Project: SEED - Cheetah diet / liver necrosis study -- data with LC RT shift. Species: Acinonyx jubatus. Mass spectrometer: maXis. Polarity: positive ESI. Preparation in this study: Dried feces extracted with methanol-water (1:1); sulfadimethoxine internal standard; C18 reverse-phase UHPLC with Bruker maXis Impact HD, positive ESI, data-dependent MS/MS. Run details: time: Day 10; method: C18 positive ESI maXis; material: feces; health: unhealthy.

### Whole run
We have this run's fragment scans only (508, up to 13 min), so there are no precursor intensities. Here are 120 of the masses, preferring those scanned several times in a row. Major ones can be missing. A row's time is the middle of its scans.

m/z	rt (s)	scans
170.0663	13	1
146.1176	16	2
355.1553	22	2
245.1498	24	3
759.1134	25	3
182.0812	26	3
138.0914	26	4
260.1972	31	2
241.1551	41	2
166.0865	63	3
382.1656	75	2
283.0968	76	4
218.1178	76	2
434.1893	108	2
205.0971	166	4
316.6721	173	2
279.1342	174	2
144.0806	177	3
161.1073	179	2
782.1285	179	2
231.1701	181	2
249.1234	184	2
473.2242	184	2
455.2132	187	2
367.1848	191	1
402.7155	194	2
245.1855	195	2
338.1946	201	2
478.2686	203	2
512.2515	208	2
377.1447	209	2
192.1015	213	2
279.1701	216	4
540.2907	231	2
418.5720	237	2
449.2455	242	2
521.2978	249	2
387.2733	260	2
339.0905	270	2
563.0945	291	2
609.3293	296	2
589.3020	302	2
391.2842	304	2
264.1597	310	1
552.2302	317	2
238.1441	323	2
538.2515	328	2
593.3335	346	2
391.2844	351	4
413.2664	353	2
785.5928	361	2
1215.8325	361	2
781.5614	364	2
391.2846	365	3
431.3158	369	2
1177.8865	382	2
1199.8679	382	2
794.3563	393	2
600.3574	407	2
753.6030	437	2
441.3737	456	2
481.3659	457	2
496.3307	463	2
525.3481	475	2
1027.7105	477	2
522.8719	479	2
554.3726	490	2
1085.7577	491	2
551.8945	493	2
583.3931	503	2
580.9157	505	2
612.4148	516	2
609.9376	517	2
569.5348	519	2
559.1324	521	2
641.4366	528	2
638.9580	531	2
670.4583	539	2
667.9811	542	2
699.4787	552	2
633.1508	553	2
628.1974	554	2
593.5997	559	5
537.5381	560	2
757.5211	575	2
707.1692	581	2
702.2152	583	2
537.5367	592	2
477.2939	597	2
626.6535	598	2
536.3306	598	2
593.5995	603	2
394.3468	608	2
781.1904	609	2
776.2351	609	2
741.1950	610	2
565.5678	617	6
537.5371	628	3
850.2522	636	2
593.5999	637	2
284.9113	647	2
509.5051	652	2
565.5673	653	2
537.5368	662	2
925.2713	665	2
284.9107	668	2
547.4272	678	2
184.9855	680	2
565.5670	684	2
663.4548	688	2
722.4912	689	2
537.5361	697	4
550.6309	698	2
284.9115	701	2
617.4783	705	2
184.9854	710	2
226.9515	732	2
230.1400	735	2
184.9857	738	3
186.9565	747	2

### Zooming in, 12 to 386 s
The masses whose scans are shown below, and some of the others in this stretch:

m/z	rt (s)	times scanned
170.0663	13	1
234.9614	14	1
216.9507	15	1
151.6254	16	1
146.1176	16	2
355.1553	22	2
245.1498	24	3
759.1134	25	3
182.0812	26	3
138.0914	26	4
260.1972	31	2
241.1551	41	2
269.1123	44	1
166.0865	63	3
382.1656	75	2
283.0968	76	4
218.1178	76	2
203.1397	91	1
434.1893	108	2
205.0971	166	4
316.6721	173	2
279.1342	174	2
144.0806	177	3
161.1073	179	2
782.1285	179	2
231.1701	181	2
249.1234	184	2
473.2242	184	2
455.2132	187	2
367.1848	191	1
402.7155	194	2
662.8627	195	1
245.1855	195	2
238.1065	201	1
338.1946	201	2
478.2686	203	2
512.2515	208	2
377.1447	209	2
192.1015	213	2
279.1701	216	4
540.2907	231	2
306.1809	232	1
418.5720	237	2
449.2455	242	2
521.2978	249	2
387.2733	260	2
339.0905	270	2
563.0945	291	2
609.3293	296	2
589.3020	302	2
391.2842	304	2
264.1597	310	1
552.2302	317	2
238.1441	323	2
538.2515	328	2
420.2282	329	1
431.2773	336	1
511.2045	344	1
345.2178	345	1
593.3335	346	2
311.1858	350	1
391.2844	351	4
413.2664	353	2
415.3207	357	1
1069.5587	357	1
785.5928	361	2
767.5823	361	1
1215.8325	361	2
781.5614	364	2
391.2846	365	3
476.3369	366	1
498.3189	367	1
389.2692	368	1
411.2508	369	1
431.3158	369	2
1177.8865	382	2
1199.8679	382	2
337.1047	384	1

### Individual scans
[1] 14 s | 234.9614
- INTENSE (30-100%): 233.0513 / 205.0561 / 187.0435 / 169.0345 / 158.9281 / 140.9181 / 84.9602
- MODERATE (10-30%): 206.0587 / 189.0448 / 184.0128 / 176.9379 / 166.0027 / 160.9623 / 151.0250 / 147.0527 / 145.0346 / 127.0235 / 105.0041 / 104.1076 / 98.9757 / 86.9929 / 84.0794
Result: Reads as inorganic or metal-containing ion. This scan alone may not settle the call.

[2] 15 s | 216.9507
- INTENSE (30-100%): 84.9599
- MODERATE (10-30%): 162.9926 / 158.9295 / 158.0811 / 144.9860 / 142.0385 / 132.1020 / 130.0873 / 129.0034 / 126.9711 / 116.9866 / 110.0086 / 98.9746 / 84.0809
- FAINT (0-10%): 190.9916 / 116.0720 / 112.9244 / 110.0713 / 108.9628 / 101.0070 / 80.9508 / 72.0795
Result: Reads as inorganic or metal-containing ion. This scan alone may not settle the call.

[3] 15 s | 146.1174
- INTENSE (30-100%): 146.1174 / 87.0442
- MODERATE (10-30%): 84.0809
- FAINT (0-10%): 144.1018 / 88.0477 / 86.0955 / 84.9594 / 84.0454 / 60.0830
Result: [M]+ of C7H16NO2; best candidate, uncertain: Acetylcholine, CC(=O)OCC[N+](C)(C)C.
Ranked candidates for C7H16NO2 [M]+:
  Acetylcholine, CC(=O)OCC[N+](C)(C)C 0.57
  Deoxycarnitine, C[N+](C)(C)CCCC(=O)O 0.09
  other 0.34
Fragment ions:
  146.1174: precursor
  87.0442: C4H7O2+ (loss of C3H9N)
  84.0809: C5H10N+ (loss of C2H6O2)
  84.0454: C4H6NO+

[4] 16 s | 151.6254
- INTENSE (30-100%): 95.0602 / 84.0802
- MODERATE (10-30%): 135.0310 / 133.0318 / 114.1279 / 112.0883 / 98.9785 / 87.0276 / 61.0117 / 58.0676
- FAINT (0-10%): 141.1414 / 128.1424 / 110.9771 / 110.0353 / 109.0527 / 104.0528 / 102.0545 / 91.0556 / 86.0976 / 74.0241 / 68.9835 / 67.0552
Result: Unassigned.

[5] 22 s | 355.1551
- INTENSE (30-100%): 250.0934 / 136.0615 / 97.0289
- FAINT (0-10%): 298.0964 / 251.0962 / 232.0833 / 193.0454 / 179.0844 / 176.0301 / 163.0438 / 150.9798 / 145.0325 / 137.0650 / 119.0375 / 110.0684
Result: Likely S-Adenosylmethioninamine, C[S+](CCCN)CC1OC(n2cnc3c(N)ncnc32)C(O)C1O (C14H23N6O3S, [M]+). Class: 5'-deoxyribonucleosides.
Ranked candidates for C14H23N6O3S [M]+:
  S-Adenosylmethioninamine, C[S+](CCCN)CC1OC(n2cnc3c(N)ncnc32)C(O)C1O 0.80
  other 0.20
Fragment ions:
  298.0964: C11H16N5O3S+ (loss of C3H7N)
  250.0934: C10H12N5O3+
  136.0615: C5H6N5+ protonated adenine
  97.0289: C5H5O2+

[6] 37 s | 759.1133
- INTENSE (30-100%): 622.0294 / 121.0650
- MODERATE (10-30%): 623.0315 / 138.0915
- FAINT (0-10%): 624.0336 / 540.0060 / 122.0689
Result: Low-mass fragments fit 138.0915 C8H12NO+, 121.0650 C8H9O+.

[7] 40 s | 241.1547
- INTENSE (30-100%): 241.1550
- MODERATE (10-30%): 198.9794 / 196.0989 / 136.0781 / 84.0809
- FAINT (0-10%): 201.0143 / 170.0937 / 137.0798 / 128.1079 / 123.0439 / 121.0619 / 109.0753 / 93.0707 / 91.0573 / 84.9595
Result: Best ion formula, uncertain: C12H21N2O3+.

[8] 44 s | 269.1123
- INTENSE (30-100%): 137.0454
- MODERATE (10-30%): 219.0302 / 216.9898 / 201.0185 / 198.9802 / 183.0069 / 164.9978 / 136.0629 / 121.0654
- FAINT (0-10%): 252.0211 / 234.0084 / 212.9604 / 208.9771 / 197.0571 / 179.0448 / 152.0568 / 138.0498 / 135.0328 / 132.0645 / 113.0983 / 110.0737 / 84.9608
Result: Best ion formula, uncertain: C12H17N2O5+. This scan alone may not settle the call.
Ranked candidates for C12H16N2O5 [M+H]+:
  Tyrosyl-Serine, NC(Cc1ccc(O)cc1)C(=O)NC(CO)C(=O)O 0.10
  Ser-Tyr, NC(CO)C(=O)NC(Cc1ccc(O)cc1)C(=O)O 0.10
  other 0.80
Fragment ions:
  179.0448: C8H7N2O3+ (loss of C4H10O2)
  137.0454: C4H9O5+
  136.0629: C7H8N2O+•
  121.0654: C8H9O+

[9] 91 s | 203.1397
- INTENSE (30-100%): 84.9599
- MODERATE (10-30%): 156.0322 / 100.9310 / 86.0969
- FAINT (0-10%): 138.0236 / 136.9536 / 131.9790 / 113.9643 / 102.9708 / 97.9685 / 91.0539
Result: Low-mass fragments fit 86.0969 C5H12N+.

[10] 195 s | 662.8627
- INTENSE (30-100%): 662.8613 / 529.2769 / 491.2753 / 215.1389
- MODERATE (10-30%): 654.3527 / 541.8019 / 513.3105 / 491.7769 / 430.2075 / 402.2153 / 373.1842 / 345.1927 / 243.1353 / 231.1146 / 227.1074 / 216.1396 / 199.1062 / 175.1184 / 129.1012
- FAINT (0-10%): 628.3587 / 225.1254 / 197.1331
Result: No annotation.

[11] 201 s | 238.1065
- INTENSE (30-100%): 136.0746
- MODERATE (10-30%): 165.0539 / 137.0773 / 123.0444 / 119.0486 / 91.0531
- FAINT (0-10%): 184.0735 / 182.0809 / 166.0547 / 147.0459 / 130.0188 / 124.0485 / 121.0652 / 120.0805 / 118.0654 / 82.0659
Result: Composition C12H16NO4+; not identified further.

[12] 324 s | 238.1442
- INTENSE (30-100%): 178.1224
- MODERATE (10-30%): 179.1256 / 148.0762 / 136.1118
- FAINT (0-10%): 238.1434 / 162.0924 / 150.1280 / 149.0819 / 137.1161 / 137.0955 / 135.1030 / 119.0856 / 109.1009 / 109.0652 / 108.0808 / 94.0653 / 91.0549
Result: Likely formula C13H19NO3 ([M+H]+, ion C13H20NO3+).
Fragment ions:
  238.1434: precursor
  178.1224: C11H16NO+ (loss of C2H4O2)
  148.0762: C9H10NO+ (loss of C4H10O2)
  136.1118: C9H14N+
  119.0856: C9H11+
  109.0652: C7H9O+

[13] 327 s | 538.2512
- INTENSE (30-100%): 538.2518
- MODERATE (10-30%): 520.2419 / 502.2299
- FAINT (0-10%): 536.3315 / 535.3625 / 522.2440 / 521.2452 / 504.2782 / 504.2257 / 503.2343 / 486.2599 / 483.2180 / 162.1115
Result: Best ion formula, uncertain: C30H34F2N3O4+. This scan alone may not settle the call.
Ranked candidates for C30H33F2N3O4 [M+H]+:
  CC(C)(O)c1ccc(CN2CCC(c3ccc4ncc(C5CCC(=O)NC5=O)cc4c3F)C(C)(O)C2)cc1F 0.14
  Cc1cccc(C(F)F)c1Oc1ccc(C(C)(C)O)cc1-c1cn(C)c(=O)c2[nH]c(C(=O)NC(C)(C)C)cc12 0.04
  other 0.82
Fragment ions:
  538.2518: precursor
  520.2419: C30H32F2N3O3+ (loss of H2O)
  502.2299: C30H30F2N3O2+ (loss of 2 H2O)

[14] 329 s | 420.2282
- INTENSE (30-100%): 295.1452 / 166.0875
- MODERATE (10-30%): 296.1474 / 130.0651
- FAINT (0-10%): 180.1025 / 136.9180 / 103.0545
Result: Best ion formula, uncertain: C25H30N3O3+.
Fragment ions:
  295.1452: C18H19N2O2+
  180.1025: C10H14NO2+
  130.0651: C9H8N+
  103.0545: C8H7+

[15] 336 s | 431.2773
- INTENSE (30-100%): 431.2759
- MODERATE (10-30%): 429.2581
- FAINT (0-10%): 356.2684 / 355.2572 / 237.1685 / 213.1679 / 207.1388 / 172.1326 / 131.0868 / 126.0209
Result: Best ion formula, uncertain: C24H40NaO5+.

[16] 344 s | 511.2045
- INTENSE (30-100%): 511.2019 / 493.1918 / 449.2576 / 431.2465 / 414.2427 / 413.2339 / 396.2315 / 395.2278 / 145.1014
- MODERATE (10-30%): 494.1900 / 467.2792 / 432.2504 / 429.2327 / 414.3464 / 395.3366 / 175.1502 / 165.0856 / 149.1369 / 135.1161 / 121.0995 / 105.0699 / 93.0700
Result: Low-mass fragments fit 145.1014 C11H13+, 105.0699 C8H9+, 93.0700 C7H9+. Candidate ion formulas, none certain: C23H35N4O5S2+ 0.09.

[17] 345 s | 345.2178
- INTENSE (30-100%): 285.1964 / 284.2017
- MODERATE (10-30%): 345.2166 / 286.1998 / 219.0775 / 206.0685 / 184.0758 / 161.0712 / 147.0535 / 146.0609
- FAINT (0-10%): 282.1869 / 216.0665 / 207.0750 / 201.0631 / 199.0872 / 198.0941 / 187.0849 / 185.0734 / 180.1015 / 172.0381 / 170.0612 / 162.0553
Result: Likely formula C20H28N2O3 ([M+H]+, ion C20H29N2O3+).
Fragment ions:
  345.2166: precursor
  285.1964: C18H25N2O+ (loss of C2H4O2)
  284.2017: C19H26NO+ (loss of CH3NO2)
  219.0775: C11H11N2O3+
  216.0665: C12H10NO3+
  206.0685: C10H10N2O3+•
  199.0872: C12H11N2O+
  184.0758: C12H10NO+
  180.1015: C10H14NO2+
  162.0553: C9H8NO2+
  161.0712: C9H9N2O+
  146.0609: C9H8NO+

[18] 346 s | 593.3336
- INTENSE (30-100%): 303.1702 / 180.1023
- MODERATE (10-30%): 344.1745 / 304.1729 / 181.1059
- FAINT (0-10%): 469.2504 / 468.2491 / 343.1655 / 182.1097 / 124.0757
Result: [M+H]+ of C33H44N4O6; best candidate, uncertain: Urobilinogen, CCC1=C(C)C(Cc2[nH]c(Cc3[nH]c(CC4NC(=O)C(C)=C4CC)c(C)c3CCC(=O)O)c(CCC(=O)O)c2C)NC1=O. Class: Tetrapyrroles and derivatives.
Ranked candidates for C33H44N4O6 [M+H]+:
  Urobilinogen, CCC1=C(C)C(Cc2[nH]c(Cc3[nH]c(CC4NC(=O)C(C)=C4CC)c(C)c3CCC(=O)O)c(CCC(=O)O)c2C)NC1=O 0.65
  CCC1=C(C)C(Cc2[nH]c(Cc3[nH]c(CC4NC(=O)C(CC)=C4C)c(C)c3CCC(=O)O)c(CCC(=O)O)c2C)NC1=O 0.06
  other 0.29
Fragment ions:
  468.2491: C26H34N3O5+
  343.1655: C19H23N2O4+
  303.1702: C17H23N2O3+
  180.1023: C10H14NO2+
  124.0757: C7H10NO+

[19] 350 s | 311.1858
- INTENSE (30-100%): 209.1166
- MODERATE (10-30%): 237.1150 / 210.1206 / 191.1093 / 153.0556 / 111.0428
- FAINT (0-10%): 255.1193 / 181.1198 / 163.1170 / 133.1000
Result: Best ion formula, uncertain: C17H27O5+. This spectrum alone may not be enough to confirm it.
Fragment ions:
  209.1166: C12H17O3+
  153.0556: C8H9O3+

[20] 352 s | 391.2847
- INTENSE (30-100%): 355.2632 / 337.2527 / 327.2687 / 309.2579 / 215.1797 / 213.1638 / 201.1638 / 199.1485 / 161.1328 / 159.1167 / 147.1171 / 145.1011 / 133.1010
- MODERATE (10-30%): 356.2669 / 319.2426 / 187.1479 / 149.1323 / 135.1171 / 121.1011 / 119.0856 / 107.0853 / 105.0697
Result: Putatively 12-Ketolithocholic acid (C24H38O4, [M+H]+): CC(CCC(=O)O)C1CCC2C3CCC4CC(O)CCC4(C)C3CC(=O)C12C. (Lipids and lipid-like molecules > Steroids and steroid derivatives).
Fragment ions:
  355.2632: C24H35O2+ (loss of 2 H2O)
  337.2527: C24H33O+ (loss of 3 H2O)
  327.2687: C23H35O+ (loss of CH2O2 + H2O)
  319.2426: C24H31+
  309.2579: C23H33+
  215.1797: C16H23+
  213.1638: C16H21+
  201.1638: C15H21+
  199.1485: C15H19+
  187.1479: C14H19+
  161.1328: C12H17+
  159.1167: C12H15+
  149.1323: C11H17+
  147.1171: C11H15+
  145.1011: C11H13+
  135.1171: C10H15+
  133.1010: C10H13+
  121.1011: C9H13+
  119.0856: C9H11+
  107.0853: C8H11+
  105.0697: C8H9+

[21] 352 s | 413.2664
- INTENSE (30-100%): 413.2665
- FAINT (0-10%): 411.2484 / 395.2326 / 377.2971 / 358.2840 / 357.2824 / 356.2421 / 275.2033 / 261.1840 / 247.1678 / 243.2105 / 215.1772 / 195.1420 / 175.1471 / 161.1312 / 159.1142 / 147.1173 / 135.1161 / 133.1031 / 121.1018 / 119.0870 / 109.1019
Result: Appears at about the same time as scan 20, and together they fit one molecule, C24H38O4, as [M+H]+ there and [M+Na]+ here. The ion is then C24H38NaO4+.

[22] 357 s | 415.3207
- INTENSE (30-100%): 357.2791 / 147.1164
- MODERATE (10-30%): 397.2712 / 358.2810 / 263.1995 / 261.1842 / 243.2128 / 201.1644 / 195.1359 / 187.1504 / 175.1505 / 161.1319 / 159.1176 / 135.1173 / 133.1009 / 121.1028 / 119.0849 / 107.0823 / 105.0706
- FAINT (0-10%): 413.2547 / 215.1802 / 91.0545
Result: Tentatively CC(CCC(=O)OCCCO)C1CCC2C3CCC4CC(O)CCC4(C)C3CC(O)C12C or a related isomer (C27H46O5, [M+H-2H2O]+). Class: Steroids and steroid derivatives.
Ranked candidates:
  CC(CCC(=O)OCCCO)C1CCC2C3CCC4CC(O)CCC4(C)C3CC(O)C12C as [M+H-2H2O]+ 0.30
  CC(CCC(=O)OCCCO)C1CCC2C3C(O)CC4CC(O)CCC4(C)C3CCC12C as [M+H-2H2O]+ 0.14
  C=CCOC(=O)CCC(C)C1CCC2C3CCC4CC(O)CCC4(C)C3CC(O)C12C as [M+H-H2O]+ 0.07
  COCCOC(=O)CCC(C)C1CCC2C3CCC4CC(O)CCC4(C)C3CC(O)C12C as [M+H-2H2O]+ 0.03
  other 0.46
Fragment ions:
  357.2791: C24H37O2+ (loss of C3H6O)
  261.1842: C17H25O2+
  215.1802: C16H23+
  201.1644: C15H21+
  161.1319: C12H17+
  159.1176: C12H15+
  147.1164: C11H15+
  135.1173: C10H15+
  133.1009: C10H13+
  119.0849: C9H11+
  105.0706: C8H9+
  91.0545: C7H7+

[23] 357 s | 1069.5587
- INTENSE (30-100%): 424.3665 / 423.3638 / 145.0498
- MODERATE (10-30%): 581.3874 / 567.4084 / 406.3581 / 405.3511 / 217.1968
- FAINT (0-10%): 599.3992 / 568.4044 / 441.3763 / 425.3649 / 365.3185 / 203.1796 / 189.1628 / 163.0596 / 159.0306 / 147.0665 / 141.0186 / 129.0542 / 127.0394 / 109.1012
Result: [M+H]+ of C54H84O21; probably Soyasaponin bg, CC1=C(O)C(=O)CC(OC2CC(C)(C)CC3C4=CCC5C6(C)CCC(OC7OC(C(=O)O)C(O)C(O)C7OC7OC(CO)C(O)C(O)C7OC7OC(C)C(O)C(O)C7O)C(C)(CO)C6CCC5(C)C4(C)CCC23C)O1 or a near isomer.
Fragment ions:
  599.3992: C29H59O12+
  423.3638: C30H47O+
  405.3511: C30H45+
  203.1796: C15H23+
  163.0596: C6H11O5+
  145.0498: C6H9O4+
  141.0186: C6H5O4+
  129.0542: C6H9O3+
  127.0394: C6H7O3+
  109.1012: C8H13+

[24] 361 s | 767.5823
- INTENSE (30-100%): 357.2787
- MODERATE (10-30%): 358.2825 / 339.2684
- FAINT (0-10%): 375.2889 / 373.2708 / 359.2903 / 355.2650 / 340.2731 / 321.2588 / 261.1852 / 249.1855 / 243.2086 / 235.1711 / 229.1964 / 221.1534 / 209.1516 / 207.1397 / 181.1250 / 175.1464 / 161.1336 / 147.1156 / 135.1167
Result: Likely formula C48H78O7 ([M+H]+, ion C48H79O7+). Class: Steroids and steroid derivatives.
Ranked candidates for C48H78O7 [M+H]+:
  CC(CCC(=O)OC1CCC2(C)C(C1)CC(O)C1C2CCC2(C)C(C(C)CCC(=O)O)CCC12)C1CCC2C3C(O)CC4CC(O)CCC4(C)C3CCC12C 0.12
  CC(CCC(=O)OC1CCC2(C)C(CCC3C2CC(O)C2(C)C(C(C)CCC(=O)O)CCC32)C1)C1CCC2C3CCC4CC(O)CCC4(C)C3CC(O)C12C 0.08
  CC(CCC(=O)O)C1CCC2C3C(O)CC4CC(OC(=O)CCC(C)C5CCC6C7CCC8CC(O)CCC8(C)C7CC(O)C56C)CCC4(C)C3CCC12C 0.03
  CC(CCC(=O)OC1CCC2(C)C(C1)CC(O)C1C2CCC2(C)C(C(C)CCC(=O)O)CCC12)C1CCC2C3CC(O)C4CC(O)CCC4(C)C3CCC12C 0.03
  CC(CCC(=O)OC1CC2CC(O)CCC2(C)C2CCC3(C)C(C(C)CCC(=O)O)CCC3C12)C1CCC2C3C(O)CC4CC(O)CCC4(C)C3CCC12C 0.03
  other 0.71
Fragment ions:
  375.2889: C24H39O3+
  357.2787: C24H37O2+
  339.2684: C24H35O+

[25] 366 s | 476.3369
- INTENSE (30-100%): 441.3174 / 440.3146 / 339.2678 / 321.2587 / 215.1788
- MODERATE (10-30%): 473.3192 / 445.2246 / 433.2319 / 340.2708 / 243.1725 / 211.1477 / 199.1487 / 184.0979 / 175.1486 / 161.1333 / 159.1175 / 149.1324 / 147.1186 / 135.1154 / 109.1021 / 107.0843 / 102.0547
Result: Best ion formula, uncertain: C28H46NO5+. Another ion of the same compound would help confirm this.

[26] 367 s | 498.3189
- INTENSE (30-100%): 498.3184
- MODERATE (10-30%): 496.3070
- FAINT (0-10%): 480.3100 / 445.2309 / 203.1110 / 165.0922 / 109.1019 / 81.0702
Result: Composition C28H45NNaO5+; not identified further. Another ion of the same compound would help confirm this.

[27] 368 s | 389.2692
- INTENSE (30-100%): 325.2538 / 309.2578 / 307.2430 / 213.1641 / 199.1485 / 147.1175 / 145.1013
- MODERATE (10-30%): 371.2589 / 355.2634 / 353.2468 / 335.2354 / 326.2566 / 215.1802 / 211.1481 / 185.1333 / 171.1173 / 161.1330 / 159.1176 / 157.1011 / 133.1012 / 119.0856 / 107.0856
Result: [M+H]+ of C24H36O4; best candidate, uncertain: 3,12-Diketocholanic acid, CC(CCC(=O)O)C1CCC2C3CCC4CC(=O)CCC4(C)C3CC(=O)C12C. Class: Steroids and steroid derivatives.
Ranked candidates for C24H36O4 [M+H]+:
  3,12-Diketocholanic acid, CC(CCC(=O)O)C1CCC2C3CCC4CC(=O)CCC4(C)C3CC(=O)C12C 0.68
  7,12-Dioxo-5beta-cholan-24-oic acid, CC(CCC(=O)O)C1CCC2C3C(=O)CC4CCCCC4(C)C3CC(=O)C12C 0.03
  other 0.29
Fragment ions:
  371.2589: C24H35O3+ (loss of H2O)
  353.2468: C24H33O2+ (loss of 2 H2O)
  325.2538: C23H33O+ (loss of CH2O2 + H2O)
  309.2578: C23H33+ (loss of CH4O4)
  307.2430: C23H31+
  215.1802: C16H23+
  213.1641: C16H21+
  211.1481: C16H19+
  199.1485: C15H19+
  185.1333: C14H17+
  171.1173: C13H15+
  161.1330: C12H17+
  159.1176: C12H15+
  157.1011: C12H13+
  147.1175: C11H15+
  145.1013: C11H13+
  133.1012: C10H13+
  119.0856: C9H11+
  107.0856: C8H11+

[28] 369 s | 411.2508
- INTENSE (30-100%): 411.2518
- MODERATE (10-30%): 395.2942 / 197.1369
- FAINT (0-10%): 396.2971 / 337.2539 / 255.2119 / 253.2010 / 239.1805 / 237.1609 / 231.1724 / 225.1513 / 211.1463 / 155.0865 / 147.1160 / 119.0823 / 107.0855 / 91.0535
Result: Appears at about the same time as scan 27, and the two masses fit one molecule, C24H36O4, as [M+H]+ there and [M+Na]+ here. That would make the ion C24H36NaO4+.
Fragment ions:
  411.2518: precursor
  337.2539: C24H33O+
  239.1805: C18H23+
  231.1724: C14H24NaO+
  155.0865: C12H11+
  147.1160: C11H15+
  107.0855: C8H11+
  91.0535: C7H7+

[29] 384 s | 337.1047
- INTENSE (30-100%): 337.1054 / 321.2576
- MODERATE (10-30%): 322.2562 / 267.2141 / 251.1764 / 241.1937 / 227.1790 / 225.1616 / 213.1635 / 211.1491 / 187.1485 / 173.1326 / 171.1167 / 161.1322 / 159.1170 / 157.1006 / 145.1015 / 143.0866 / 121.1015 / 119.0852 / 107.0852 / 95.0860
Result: Composition C18H18NaO5+; not identified further. Another ion of the same compound would help confirm this.

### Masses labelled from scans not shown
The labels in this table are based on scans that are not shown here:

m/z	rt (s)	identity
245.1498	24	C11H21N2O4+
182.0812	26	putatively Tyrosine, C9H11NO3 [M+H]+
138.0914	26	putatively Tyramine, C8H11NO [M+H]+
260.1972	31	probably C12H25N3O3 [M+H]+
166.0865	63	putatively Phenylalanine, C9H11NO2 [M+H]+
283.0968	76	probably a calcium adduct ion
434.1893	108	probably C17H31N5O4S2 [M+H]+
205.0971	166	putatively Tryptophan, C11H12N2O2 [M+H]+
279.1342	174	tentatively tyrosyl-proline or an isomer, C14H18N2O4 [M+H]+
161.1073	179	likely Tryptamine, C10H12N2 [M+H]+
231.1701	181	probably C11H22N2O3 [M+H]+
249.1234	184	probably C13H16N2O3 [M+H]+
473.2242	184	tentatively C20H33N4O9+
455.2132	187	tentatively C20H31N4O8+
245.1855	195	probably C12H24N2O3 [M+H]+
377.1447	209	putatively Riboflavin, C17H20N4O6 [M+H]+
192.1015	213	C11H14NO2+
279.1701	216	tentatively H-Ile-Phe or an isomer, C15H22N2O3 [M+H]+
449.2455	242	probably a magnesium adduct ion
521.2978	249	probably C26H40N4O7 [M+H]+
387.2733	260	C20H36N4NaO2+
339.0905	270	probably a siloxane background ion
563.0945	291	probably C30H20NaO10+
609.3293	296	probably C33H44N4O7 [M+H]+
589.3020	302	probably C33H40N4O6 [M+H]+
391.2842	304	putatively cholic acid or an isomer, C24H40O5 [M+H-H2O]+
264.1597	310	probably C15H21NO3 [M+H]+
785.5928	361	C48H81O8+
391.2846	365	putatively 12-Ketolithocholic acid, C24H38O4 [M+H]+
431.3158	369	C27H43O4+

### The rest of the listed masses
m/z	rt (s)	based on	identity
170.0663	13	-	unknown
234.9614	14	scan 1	probably an inorganic or metal-containing ion
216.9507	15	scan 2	probably an inorganic or metal-containing ion
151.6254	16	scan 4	unknown
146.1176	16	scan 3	tentatively Acetylcholine, C7H16NO2 [M]+
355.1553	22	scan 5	likely S-Adenosylmethioninamine, C14H23N6O3S [M]+
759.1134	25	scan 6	unknown
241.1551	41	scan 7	tentatively C12H21N2O3+
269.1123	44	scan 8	tentatively C12H17N2O5+
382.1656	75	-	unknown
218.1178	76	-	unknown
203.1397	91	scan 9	unknown
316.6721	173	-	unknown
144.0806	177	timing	probably [M+H-NH3]+ of the molecule that gives 161.1073 (likely Tryptamine)
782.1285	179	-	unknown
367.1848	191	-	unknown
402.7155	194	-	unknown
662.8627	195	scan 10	unknown
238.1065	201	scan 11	probably C12H16NO4+
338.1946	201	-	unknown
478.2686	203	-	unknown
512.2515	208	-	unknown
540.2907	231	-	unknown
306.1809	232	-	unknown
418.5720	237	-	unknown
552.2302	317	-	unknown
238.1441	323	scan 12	probably C13H19NO3 [M+H]+
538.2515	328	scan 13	tentatively C30H34F2N3O4+
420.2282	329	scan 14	tentatively C25H30N3O3+
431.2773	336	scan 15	tentatively C24H40NaO5+
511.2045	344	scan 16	unknown
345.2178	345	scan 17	probably C20H28N2O3 [M+H]+
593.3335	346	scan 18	tentatively Urobilinogen, C33H44N4O6 [M+H]+
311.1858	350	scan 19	tentatively C17H27O5+
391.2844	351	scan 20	putatively 12-Ketolithocholic acid, C24H38O4 [M+H]+
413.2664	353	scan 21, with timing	probably [M+Na]+ of the molecule that gives 391.2844 (putatively 12-Ketolithocholic acid)
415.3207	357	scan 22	tentatively CC(CCC(=O)OCCCO)C1CCC2C3CCC4CC(O)CCC4(C)C3CC(O)C12C or an isomer, C27H46O5 [M+H-2H2O]+
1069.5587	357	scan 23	likely Soyasaponin bg or an isomer, C54H84O21 [M+H]+
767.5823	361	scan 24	probably C48H78O7 [M+H]+
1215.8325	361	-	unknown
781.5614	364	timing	probably [2M+H]+ of the molecule that gives 391.2846 (putatively 12-Ketolithocholic acid)
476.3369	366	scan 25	tentatively C28H46NO5+
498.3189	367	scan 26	probably C28H45NNaO5+
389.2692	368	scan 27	tentatively 3,12-Diketocholanic acid, C24H36O4 [M+H]+
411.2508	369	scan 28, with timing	probably [M+Na]+ of the molecule that gives 389.2692 (tentatively 3,12-Diketocholanic acid)
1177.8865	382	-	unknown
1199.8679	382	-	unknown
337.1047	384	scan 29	probably C18H18NaO5+

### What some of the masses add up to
- At 179 s, 2 masses probably come from one molecule, likely Tryptamine (C10H12N2): 161.1073 [M+H]+ and 144.0806 [M+H-NH3]+.
- At 351 s, 2 masses probably come from one molecule, putatively 12-Ketolithocholic acid (C24H38O4): 391.2844 [M+H]+ and 413.2664 [M+Na]+.
- At 365 s, 2 masses probably come from one molecule, putatively 12-Ketolithocholic acid (C24H38O4): 391.2846 [M+H]+ and 781.5614 [2M+H]+.
- At 368 s, 2 masses probably come from one molecule, tentatively 3,12-Diketocholanic acid (C24H36O4): 389.2692 [M+H]+ and 411.2508 [M+Na]+.